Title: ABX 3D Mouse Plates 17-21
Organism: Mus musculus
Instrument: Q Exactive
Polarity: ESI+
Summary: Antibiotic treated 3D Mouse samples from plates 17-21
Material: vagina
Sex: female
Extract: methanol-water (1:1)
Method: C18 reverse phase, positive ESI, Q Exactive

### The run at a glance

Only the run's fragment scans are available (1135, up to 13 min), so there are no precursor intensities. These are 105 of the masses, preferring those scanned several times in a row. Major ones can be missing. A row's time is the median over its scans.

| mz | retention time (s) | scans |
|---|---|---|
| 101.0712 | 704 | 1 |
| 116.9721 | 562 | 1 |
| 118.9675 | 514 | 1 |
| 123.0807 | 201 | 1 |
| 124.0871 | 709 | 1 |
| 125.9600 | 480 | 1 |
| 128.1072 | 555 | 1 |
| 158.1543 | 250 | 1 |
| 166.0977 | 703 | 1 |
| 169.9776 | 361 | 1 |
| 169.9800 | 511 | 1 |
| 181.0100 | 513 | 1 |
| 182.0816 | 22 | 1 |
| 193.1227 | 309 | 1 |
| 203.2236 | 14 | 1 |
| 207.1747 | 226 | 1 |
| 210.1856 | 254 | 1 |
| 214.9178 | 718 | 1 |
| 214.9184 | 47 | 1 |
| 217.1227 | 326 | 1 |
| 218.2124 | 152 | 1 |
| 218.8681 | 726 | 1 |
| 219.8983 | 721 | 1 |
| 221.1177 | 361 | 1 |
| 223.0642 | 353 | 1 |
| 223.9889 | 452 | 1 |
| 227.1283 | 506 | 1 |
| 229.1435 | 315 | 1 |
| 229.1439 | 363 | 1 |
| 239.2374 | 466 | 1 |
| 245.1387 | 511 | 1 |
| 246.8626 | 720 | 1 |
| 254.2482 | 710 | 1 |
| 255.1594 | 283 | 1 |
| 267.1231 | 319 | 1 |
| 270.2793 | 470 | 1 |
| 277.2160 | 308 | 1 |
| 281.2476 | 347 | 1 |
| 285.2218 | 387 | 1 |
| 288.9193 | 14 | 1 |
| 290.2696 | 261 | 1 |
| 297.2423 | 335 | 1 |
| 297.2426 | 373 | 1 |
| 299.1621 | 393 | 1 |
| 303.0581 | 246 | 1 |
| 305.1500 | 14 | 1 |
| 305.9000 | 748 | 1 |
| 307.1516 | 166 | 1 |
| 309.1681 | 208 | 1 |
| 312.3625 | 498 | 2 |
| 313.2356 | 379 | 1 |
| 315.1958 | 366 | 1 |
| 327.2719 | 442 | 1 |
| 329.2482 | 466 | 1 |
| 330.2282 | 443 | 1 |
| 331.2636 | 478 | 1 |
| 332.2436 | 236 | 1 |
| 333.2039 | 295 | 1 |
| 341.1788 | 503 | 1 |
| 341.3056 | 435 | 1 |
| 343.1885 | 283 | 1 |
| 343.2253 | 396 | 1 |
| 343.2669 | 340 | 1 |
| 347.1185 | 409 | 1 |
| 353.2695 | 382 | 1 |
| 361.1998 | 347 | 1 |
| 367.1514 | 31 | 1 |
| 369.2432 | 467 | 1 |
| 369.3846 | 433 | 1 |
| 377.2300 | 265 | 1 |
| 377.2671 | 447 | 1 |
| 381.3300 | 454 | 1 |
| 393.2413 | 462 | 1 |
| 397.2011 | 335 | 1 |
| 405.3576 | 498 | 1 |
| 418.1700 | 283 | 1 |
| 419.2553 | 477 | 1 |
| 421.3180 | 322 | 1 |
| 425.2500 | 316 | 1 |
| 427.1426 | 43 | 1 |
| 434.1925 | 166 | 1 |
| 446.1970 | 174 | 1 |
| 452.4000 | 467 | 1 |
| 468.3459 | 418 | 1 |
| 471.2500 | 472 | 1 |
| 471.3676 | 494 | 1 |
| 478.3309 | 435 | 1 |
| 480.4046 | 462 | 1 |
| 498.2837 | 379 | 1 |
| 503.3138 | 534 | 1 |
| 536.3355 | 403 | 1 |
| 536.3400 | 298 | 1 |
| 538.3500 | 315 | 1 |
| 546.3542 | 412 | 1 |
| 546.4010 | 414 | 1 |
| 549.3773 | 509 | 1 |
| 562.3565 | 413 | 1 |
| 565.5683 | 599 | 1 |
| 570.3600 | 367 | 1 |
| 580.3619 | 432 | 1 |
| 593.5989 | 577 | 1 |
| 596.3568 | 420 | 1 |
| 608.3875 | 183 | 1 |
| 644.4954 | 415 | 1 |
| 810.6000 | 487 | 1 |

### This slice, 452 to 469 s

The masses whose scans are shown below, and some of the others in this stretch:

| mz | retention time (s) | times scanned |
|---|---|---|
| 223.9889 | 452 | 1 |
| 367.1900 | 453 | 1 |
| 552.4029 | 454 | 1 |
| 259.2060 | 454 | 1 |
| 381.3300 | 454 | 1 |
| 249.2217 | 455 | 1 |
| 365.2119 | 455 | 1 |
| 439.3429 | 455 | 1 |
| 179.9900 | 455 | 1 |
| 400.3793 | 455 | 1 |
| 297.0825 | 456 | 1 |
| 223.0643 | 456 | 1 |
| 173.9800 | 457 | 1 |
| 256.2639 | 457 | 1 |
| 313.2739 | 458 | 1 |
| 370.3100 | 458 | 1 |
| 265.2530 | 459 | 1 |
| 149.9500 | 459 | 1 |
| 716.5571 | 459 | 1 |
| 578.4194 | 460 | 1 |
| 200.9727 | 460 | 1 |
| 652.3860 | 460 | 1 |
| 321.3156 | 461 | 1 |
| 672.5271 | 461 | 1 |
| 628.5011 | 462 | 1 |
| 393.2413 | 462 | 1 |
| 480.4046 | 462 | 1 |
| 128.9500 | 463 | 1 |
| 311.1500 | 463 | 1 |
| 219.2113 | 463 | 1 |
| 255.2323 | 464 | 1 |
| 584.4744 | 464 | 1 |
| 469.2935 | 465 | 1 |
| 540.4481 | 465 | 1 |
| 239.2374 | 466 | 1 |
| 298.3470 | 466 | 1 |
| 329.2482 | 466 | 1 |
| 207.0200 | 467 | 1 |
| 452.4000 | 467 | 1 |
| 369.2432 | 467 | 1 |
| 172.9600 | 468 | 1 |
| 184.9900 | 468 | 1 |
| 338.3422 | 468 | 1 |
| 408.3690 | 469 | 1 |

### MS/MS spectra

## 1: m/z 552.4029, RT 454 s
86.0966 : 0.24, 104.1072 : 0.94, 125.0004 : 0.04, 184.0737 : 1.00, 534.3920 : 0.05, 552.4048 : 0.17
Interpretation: Fragments are those of a lysophosphatidylcholine. Mass fits LPC 20:0, C28H58NO7P, as [M+H]+.
Annotated peaks:
- 86.0966 C5H12N+
- 104.1072 C5H14NO+
- 125.0004 C2H6O4P+
- 184.0737 C5H15NO4P+
- 534.3920 C28H57NO6P+ (loss of H2O)
- 552.4048 C28H59NO7P+ precursor

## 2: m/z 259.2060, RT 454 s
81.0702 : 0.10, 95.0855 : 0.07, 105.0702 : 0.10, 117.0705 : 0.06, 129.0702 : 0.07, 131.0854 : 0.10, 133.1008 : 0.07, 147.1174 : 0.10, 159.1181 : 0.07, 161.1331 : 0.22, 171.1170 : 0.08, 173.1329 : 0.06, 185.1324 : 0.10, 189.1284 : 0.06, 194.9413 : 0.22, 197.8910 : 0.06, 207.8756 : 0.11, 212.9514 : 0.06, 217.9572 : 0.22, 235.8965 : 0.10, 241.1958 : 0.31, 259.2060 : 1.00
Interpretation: Ion formula C18H27O+; adduct and structure open. Confidence 0.99.
Structure candidates for C18H26O [M+H]+, most likely first:
- CC12CCC3C4CCCC=C4CCC3C1CCC2=O 20%
- CC12CC=C3C4CCCCC4CCC3C1CCC2=O 10%
- CC12CCC3C4CCC=CC4CCC3C1CCC2=O 7%
- other 63%
Annotated peaks:
- 81.0702 C6H9+
- 95.0855 C7H11+
- 105.0702 C8H9+
- 117.0705 C9H9+
- 129.0702 C10H9+
- 131.0854 C10H11+
- 133.1008 C10H13+
- 147.1174 C11H15+
- 159.1181 C12H15+
- 161.1331 C12H17+ (loss of C6H10O)
- 171.1170 C13H15+ (loss of C5H12O)
- 173.1329 C13H17+ (loss of C5H10O)
- 185.1324 C14H17+ (loss of C4H10O)
- 189.1284 C13H17O+ (loss of C5H10)
- 241.1958 C18H25+ (loss of H2O)
- 259.2060 C18H27O+ precursor

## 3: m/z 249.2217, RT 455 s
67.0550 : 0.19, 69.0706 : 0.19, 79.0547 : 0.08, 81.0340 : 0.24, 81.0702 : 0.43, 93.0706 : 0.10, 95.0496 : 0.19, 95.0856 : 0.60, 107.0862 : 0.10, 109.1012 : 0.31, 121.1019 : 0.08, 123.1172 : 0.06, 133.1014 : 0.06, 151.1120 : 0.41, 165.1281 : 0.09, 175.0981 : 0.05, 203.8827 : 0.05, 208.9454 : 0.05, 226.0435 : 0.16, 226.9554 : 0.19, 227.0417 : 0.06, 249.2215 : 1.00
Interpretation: Ion formula C17H29O+; adduct and structure open. Confidence 1.00.
Annotated peaks:
- 67.0550 C5H7+
- 69.0706 C5H9+
- 79.0547 C6H7+
- 81.0340 C5H5O+
- 81.0702 C6H9+
- 93.0706 C7H9+
- 95.0496 C6H7O+
- 95.0856 C7H11+
- 107.0862 C8H11+
- 109.1012 C8H13+
- 121.1019 C9H13+
- 123.1172 C9H15+
- 133.1014 C10H13+
- 151.1120 C10H15O+ (loss of C7H14)
- 165.1281 C11H17O+ (loss of C6H12)
- 249.2215 C17H29O+ precursor

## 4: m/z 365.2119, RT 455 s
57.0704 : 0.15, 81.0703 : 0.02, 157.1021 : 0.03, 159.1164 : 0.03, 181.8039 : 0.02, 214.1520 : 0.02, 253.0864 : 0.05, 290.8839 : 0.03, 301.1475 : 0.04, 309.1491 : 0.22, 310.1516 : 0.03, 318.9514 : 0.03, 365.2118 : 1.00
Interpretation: Likely formula C24H28O3 ([M+H]+, ion C24H29O3+). Confidence 0.72.
Structure candidates for C24H28O3 [M+H]+, most likely first:
- 4-[3-(3,5-ditert-butylphenyl)-3-oxoprop-1-enyl]benzoic acid, CC(C)(C)c1cc(C(=O)C=Cc2ccc(C(=O)O)cc2)cc(C(C)(C)C)c1 29%
- CC(C)(C)c1cc(CC2C(=O)c3ccccc3C2=O)cc(C(C)(C)C)c1O 8%
- CCCCc1ccc(C2=Cc3ccc4c(c3OC2)CCC(C)(C)O4)c(O)c1 5%
- CC(C)(C)c1cc2c(c(C(C)(C)C)c1)OC(=O)C2c1ccc(C2CO2)cc1 4%
- other 54%
Annotated peaks:
- 57.0704 C4H9+
- 81.0703 C6H9+
- 157.1021 C12H13+
- 159.1164 C12H15+
- 253.0864 C16H13O3+
- 309.1491 C20H21O3+ (loss of C4H8)
- 365.2118 C24H29O3+ precursor

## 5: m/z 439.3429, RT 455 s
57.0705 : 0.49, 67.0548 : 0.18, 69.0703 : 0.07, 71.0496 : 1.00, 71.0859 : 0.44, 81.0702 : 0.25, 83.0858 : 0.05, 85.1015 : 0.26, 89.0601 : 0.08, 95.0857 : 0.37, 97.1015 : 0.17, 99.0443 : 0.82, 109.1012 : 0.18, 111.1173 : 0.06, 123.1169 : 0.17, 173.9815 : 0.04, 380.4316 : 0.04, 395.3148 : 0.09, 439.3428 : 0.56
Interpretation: Ion formula C26H47O5+; adduct and structure open. Confidence 0.97.
Annotated peaks:
- 57.0705 C4H9+
- 67.0548 C5H7+
- 69.0703 C5H9+
- 71.0496 C4H7O+
- 71.0859 C5H11+
- 81.0702 C6H9+
- 83.0858 C6H11+
- 85.1015 C6H13+
- 95.0857 C7H11+
- 97.1015 C7H13+
- 99.0443 C5H7O2+
- 109.1012 C8H13+
- 111.1173 C8H15+
- 123.1169 C9H15+
- 395.3148 C24H43O4+ (loss of C2H4O)
- 439.3428 C26H47O5+ precursor

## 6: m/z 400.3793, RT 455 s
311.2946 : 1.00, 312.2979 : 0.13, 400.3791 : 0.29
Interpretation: Ion formula C24H50NO3+; adduct and structure open. Confidence 0.98.
Structure candidates for C24H50NO3 [M]+, most likely first:
- 2-hydroxyethyl-dimethyl-(2-octadecanoyloxyethyl)azanium, CCCCCCCCCCCCCCCCCC(=O)OCC[N+](C)(C)CCO 42%
- other 58%
Annotated peaks:
- 311.2946 C20H39O2+ (loss of C4H11NO)
- 400.3791 C24H50NO3+ precursor

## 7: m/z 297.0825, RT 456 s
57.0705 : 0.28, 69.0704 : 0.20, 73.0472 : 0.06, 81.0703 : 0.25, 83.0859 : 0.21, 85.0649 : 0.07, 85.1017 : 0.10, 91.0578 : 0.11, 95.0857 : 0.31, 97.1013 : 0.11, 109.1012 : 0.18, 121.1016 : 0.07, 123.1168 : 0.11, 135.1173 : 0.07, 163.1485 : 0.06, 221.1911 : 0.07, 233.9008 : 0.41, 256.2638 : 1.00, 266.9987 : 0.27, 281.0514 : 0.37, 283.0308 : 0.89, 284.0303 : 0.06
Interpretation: Likely metal adduct ion. Confidence 0.59.

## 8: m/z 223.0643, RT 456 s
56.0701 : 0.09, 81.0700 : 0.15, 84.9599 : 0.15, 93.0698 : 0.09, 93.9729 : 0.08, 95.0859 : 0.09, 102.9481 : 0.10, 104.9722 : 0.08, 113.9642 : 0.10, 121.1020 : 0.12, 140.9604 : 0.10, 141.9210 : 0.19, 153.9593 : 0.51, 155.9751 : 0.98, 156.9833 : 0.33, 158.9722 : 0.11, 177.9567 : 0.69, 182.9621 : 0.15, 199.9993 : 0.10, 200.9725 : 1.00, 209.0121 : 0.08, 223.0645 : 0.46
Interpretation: Likely inorganic or metal-containing ion. Confidence 0.80.

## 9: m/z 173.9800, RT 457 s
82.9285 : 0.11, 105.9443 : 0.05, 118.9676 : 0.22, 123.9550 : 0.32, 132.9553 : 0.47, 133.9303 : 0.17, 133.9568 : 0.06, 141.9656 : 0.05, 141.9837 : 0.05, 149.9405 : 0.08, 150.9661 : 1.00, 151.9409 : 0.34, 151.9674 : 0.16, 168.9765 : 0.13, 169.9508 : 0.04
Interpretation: Likely inorganic or metal-containing ion. Confidence 0.80.

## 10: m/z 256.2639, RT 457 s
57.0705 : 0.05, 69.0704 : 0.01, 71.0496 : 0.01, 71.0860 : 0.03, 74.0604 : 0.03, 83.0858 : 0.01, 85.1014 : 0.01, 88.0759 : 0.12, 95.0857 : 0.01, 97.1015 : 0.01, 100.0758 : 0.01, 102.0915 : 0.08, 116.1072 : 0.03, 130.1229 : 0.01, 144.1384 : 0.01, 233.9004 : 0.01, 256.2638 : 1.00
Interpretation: Putatively Palmitamide (C16H33NO, [M+H]+): CCCCCCCCCCCCCCCC(N)=O Chain, branch and double-bond positions are not determined.
Annotated peaks:
- 57.0705 C4H9+
- 69.0704 C5H9+
- 71.0496 C4H7O+
- 71.0860 C5H11+
- 74.0604 C3H8NO+
- 83.0858 C6H11+
- 85.1014 C6H13+
- 88.0759 C4H10NO+
- 95.0857 C7H11+
- 97.1015 C7H13+
- 100.0758 C5H10NO+
- 102.0915 C5H12NO+
- 116.1072 C6H14NO+
- 130.1229 C7H16NO+
- 256.2638 C16H34NO+ precursor

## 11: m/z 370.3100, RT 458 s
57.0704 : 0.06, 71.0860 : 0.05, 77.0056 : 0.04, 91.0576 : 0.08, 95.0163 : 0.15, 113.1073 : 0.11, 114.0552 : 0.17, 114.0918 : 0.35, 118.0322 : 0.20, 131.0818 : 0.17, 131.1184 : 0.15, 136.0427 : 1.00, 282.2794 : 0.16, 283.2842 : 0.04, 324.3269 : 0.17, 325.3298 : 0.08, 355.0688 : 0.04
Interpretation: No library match. No formula scored well. Fragments with one fitting formula: 131.1184 C6H15N2O+, 131.0818 C5H11N2O2+, 114.0918 C6H12NO+, 114.0552 C5H8NO2+, 113.1073 C6H13N2+, 71.0860 C5H11+, 57.0704 C4H9+.

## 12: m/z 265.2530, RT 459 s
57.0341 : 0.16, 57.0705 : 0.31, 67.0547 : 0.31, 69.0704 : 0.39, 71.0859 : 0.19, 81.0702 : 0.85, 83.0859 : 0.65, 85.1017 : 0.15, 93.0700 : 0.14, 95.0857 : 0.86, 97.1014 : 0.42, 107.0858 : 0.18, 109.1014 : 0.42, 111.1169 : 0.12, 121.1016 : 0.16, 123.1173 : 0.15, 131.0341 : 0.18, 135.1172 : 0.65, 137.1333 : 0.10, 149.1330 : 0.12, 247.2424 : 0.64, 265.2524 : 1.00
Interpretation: Lipid FA 18:1 (C18H34O2, [M+H-H2O]+), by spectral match. The chain is known only by its carbons and double bonds.
Annotated peaks:
- 57.0341 C3H5O+
- 57.0705 C4H9+
- 67.0547 C5H7+
- 69.0704 C5H9+
- 71.0859 C5H11+
- 81.0702 C6H9+
- 83.0859 C6H11+
- 85.1017 C6H13+
- 93.0700 C7H9+
- 95.0857 C7H11+
- 97.1014 C7H13+
- 107.0858 C8H11+
- 109.1014 C8H13+
- 111.1169 C8H15+
- 121.1016 C9H13+
- 123.1173 C9H15+
- 135.1172 C10H15+
- 137.1333 C10H17+
- 149.1330 C11H17+
- 247.2424 C18H31+ (loss of H2O)
- 265.2524 C18H33O+ precursor

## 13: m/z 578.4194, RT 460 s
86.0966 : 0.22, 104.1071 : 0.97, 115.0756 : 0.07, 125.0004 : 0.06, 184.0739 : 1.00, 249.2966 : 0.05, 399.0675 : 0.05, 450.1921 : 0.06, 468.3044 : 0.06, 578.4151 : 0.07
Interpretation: Level 3: LPC 22:1 | C30H60NO7P | [M+H]+.
Annotated peaks:
- 86.0966 C5H12N+
- 104.1071 C5H14NO+
- 115.0756 C6H11O2+
- 125.0004 C2H6O4P+
- 184.0739 C5H15NO4P+
- 578.4151 C30H61NO7P+ precursor

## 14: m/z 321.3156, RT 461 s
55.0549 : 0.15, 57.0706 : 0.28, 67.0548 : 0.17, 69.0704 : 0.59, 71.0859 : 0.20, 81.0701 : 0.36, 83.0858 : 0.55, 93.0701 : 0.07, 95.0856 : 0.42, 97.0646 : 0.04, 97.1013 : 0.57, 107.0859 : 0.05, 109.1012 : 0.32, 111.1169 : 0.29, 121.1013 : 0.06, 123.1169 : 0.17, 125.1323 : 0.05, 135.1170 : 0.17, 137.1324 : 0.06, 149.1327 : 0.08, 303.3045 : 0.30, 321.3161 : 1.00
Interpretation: Ion formula C22H41O+; adduct and structure open. Confidence 1.00.
Annotated peaks:
- 55.0549 C4H7+
- 57.0706 C4H9+
- 67.0548 C5H7+
- 69.0704 C5H9+
- 71.0859 C5H11+
- 81.0701 C6H9+
- 83.0858 C6H11+
- 93.0701 C7H9+
- 95.0856 C7H11+
- 97.0646 C6H9O+
- 97.1013 C7H13+
- 107.0859 C8H11+
- 109.1012 C8H13+
- 111.1169 C8H15+
- 121.1013 C9H13+
- 123.1169 C9H15+
- 125.1323 C9H17+
- 135.1170 C10H15+
- 137.1324 C10H17+
- 149.1327 C11H17+
- 303.3045 C22H39+ (loss of H2O)
- 321.3161 C22H41O+ precursor

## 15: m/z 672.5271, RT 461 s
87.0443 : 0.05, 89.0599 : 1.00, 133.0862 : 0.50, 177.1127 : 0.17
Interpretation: Likely formula C34H70O11 ([M+NH4]+, ion C34H74NO11+). Confidence 0.91.
Structure candidates for C34H70O11 [M+NH4]+, most likely first:
- CCCCCCCCCCCCCCOCCOCCOCCOCCOCCOCCOCCOCCOCCOCCO 28%
- CCCCCCCCCCCCC(C)OCCOCCOCCOCCOCCOCCOCCOCCOCCOCCO (in silico) 5%
- other 67%
Annotated peaks:
- 87.0443 C4H7O2+
- 89.0599 C4H9O2+
- 133.0862 C6H13O3+
- 177.1127 C8H17O4+

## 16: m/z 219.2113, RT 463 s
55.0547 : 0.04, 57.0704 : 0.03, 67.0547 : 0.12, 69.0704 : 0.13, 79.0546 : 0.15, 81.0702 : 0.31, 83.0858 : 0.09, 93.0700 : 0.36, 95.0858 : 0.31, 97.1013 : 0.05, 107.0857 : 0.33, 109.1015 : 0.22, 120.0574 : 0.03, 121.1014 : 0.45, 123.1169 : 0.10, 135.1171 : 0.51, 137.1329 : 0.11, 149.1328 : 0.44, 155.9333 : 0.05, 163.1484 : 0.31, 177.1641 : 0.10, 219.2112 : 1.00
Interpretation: Ion formula C16H27+; adduct and structure open. Confidence 1.00.
Annotated peaks:
- 55.0547 C4H7+
- 57.0704 C4H9+
- 67.0547 C5H7+
- 69.0704 C5H9+
- 79.0546 C6H7+
- 81.0702 C6H9+
- 83.0858 C6H11+
- 93.0700 C7H9+
- 95.0858 C7H11+
- 97.1013 C7H13+
- 107.0857 C8H11+
- 109.1015 C8H13+
- 121.1014 C9H13+ (loss of C7H14)
- 123.1169 C9H15+ (loss of C7H12)
- 135.1171 C10H15+ (loss of C6H12)
- 137.1329 C10H17+ (loss of C6H10)
- 149.1328 C11H17+ (loss of C5H10)
- 163.1484 C12H19+ (loss of C4H8)
- 177.1641 C13H21+ (loss of C3H6)
- 219.2112 C16H27+ precursor

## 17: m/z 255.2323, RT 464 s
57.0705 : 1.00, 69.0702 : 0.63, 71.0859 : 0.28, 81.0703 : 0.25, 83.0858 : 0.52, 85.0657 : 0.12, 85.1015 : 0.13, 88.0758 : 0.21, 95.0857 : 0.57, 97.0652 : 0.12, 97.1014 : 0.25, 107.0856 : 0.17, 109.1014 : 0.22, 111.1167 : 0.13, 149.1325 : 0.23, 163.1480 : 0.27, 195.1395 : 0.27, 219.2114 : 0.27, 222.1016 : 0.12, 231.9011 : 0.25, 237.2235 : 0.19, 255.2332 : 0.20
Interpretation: Ion formula C16H31O2+; adduct and structure open. Confidence 1.00.
Annotated peaks:
- 57.0705 C4H9+
- 69.0702 C5H9+
- 71.0859 C5H11+
- 81.0703 C6H9+
- 83.0858 C6H11+
- 85.0657 C5H9O+
- 85.1015 C6H13+
- 95.0857 C7H11+
- 97.0652 C6H9O+
- 97.1014 C7H13+
- 107.0856 C8H11+
- 109.1014 C8H13+
- 111.1167 C8H15+
- 219.2114 C16H27+ (loss of 2 H2O)
- 255.2332 C16H31O2+ precursor

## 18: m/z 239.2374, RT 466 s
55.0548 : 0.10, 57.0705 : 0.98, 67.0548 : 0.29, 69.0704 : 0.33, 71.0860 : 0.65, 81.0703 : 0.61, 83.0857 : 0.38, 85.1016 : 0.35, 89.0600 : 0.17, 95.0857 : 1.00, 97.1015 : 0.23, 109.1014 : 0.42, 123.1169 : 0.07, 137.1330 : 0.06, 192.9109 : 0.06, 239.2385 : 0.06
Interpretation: Ion formula C16H31O+; adduct and structure open. Confidence 1.00.
Annotated peaks:
- 55.0548 C4H7+
- 57.0705 C4H9+
- 67.0548 C5H7+
- 69.0704 C5H9+
- 71.0860 C5H11+
- 81.0703 C6H9+
- 83.0857 C6H11+
- 85.1016 C6H13+
- 95.0857 C7H11+
- 97.1015 C7H13+
- 109.1014 C8H13+
- 123.1169 C9H15+
- 137.1330 C10H17+
- 239.2385 C16H31O+ precursor

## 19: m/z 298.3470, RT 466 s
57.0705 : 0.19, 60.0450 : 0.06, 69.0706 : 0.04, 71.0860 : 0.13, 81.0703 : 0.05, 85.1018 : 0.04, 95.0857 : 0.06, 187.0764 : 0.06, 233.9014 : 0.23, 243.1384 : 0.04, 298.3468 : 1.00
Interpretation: Ion formula C20H44N+; adduct and structure open.

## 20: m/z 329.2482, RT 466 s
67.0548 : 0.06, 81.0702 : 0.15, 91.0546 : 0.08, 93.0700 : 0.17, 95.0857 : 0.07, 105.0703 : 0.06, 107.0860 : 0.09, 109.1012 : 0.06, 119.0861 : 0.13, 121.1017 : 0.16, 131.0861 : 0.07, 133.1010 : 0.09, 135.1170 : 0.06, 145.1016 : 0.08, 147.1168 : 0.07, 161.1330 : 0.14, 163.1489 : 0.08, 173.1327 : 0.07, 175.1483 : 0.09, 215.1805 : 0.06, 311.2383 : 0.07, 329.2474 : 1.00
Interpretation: Ion formula C22H33O2+; adduct and structure open. Confidence 1.00.
Annotated peaks:
- 67.0548 C5H7+
- 81.0702 C6H9+
- 91.0546 C7H7+
- 93.0700 C7H9+
- 95.0857 C7H11+
- 105.0703 C8H9+
- 107.0860 C8H11+
- 109.1012 C8H13+
- 119.0861 C9H11+
- 121.1017 C9H13+
- 131.0861 C10H11+
- 133.1010 C10H13+
- 135.1170 C10H15+
- 145.1016 C11H13+
- 147.1168 C11H15+
- 161.1330 C12H17+
- 163.1489 C12H19+
- 173.1327 C13H17+
- 175.1483 C13H19+
- 215.1805 C16H23+
- 311.2383 C22H31O+ (loss of H2O)
- 329.2474 C22H33O2+ precursor

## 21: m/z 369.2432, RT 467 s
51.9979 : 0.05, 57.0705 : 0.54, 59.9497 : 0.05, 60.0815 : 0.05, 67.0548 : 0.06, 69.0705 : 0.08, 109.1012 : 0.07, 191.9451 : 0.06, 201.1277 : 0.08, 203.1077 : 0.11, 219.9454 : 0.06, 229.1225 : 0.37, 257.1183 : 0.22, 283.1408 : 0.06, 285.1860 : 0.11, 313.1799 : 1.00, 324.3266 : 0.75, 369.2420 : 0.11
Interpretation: Ion formula probably C24H33O3+. Confidence 0.75.
Structure candidates for C24H32O3 [M+H]+, most likely first:
- COc1cc(C=Cc2cc(C(C)(C)C)c(O)c(C(C)(C)C)c2)cc(OC)c1 12%
- COc1ccc(C=Cc2cc(C(C)(C)C)c(O)c(C(C)(C)C)c2)cc1OC 3%
- other 85%
Annotated peaks:
- 57.0705 C4H9+
- 67.0548 C5H7+
- 69.0705 C5H9+
- 109.1012 C8H13+
- 201.1277 C14H17O+
- 203.1077 C13H15O2+
- 229.1225 C15H17O2+
- 257.1183 C16H17O3+
- 285.1860 C19H25O2+ (loss of C5H8O)
- 313.1799 C20H25O3+ (loss of C4H8)
- 369.2420 C24H33O3+ precursor

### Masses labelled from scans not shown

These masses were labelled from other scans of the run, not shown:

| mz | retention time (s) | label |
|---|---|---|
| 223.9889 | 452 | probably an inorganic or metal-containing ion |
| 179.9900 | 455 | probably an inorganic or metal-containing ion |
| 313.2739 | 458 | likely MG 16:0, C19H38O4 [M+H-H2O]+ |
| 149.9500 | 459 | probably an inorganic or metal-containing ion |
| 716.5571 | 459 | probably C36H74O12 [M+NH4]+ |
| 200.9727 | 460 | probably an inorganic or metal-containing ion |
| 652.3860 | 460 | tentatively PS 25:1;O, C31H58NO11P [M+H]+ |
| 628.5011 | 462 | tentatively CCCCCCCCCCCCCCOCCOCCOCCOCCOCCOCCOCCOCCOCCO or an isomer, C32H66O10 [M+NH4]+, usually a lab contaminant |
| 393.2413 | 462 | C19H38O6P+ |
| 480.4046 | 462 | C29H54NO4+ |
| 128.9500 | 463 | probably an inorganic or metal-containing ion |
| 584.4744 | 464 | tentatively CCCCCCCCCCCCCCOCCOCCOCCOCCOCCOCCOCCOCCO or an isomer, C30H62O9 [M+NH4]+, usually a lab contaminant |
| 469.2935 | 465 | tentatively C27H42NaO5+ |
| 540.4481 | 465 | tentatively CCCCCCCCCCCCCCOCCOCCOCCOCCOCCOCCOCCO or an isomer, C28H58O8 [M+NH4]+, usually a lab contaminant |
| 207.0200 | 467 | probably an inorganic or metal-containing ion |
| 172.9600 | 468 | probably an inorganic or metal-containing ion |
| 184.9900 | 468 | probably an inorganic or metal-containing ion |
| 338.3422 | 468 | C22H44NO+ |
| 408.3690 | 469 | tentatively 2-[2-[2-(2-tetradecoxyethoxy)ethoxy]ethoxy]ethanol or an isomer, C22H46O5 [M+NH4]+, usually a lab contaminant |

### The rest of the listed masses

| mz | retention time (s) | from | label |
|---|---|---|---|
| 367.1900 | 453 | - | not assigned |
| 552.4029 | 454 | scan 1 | LPC 20:0, C28H58NO7P [M+H]+ |
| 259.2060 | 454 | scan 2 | C18H27O+ |
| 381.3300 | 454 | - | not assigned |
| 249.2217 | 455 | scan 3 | C17H29O+ |
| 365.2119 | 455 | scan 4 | probably C24H28O3 [M+H]+ |
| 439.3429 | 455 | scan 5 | C26H47O5+ |
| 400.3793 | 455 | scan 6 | C24H50NO3+ |
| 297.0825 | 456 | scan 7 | probably a metal adduct ion |
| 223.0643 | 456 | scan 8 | probably an inorganic or metal-containing ion |
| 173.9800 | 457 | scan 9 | probably an inorganic or metal-containing ion |
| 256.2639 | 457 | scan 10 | putatively Palmitamide or an isomer, C16H33NO [M+H]+, usually a lab contaminant |
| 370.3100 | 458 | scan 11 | not assigned |
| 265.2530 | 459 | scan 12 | putatively FA 18:1, C18H34O2 [M+H-H2O]+ |
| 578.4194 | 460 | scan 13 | LPC 22:1, C30H60NO7P [M+H]+ |
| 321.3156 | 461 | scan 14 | C22H41O+ |
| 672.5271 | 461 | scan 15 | probably C34H70O11 [M+NH4]+, in a PEG-type series, so probably a contaminant |
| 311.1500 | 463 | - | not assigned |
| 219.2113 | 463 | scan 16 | C16H27+ |
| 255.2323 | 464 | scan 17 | C16H31O2+ |
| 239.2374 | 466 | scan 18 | C16H31O+ |
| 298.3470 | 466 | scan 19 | probably C20H44N+ |
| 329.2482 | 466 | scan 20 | C22H33O2+ |
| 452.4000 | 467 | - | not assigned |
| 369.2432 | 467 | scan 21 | tentatively C24H33O3+ |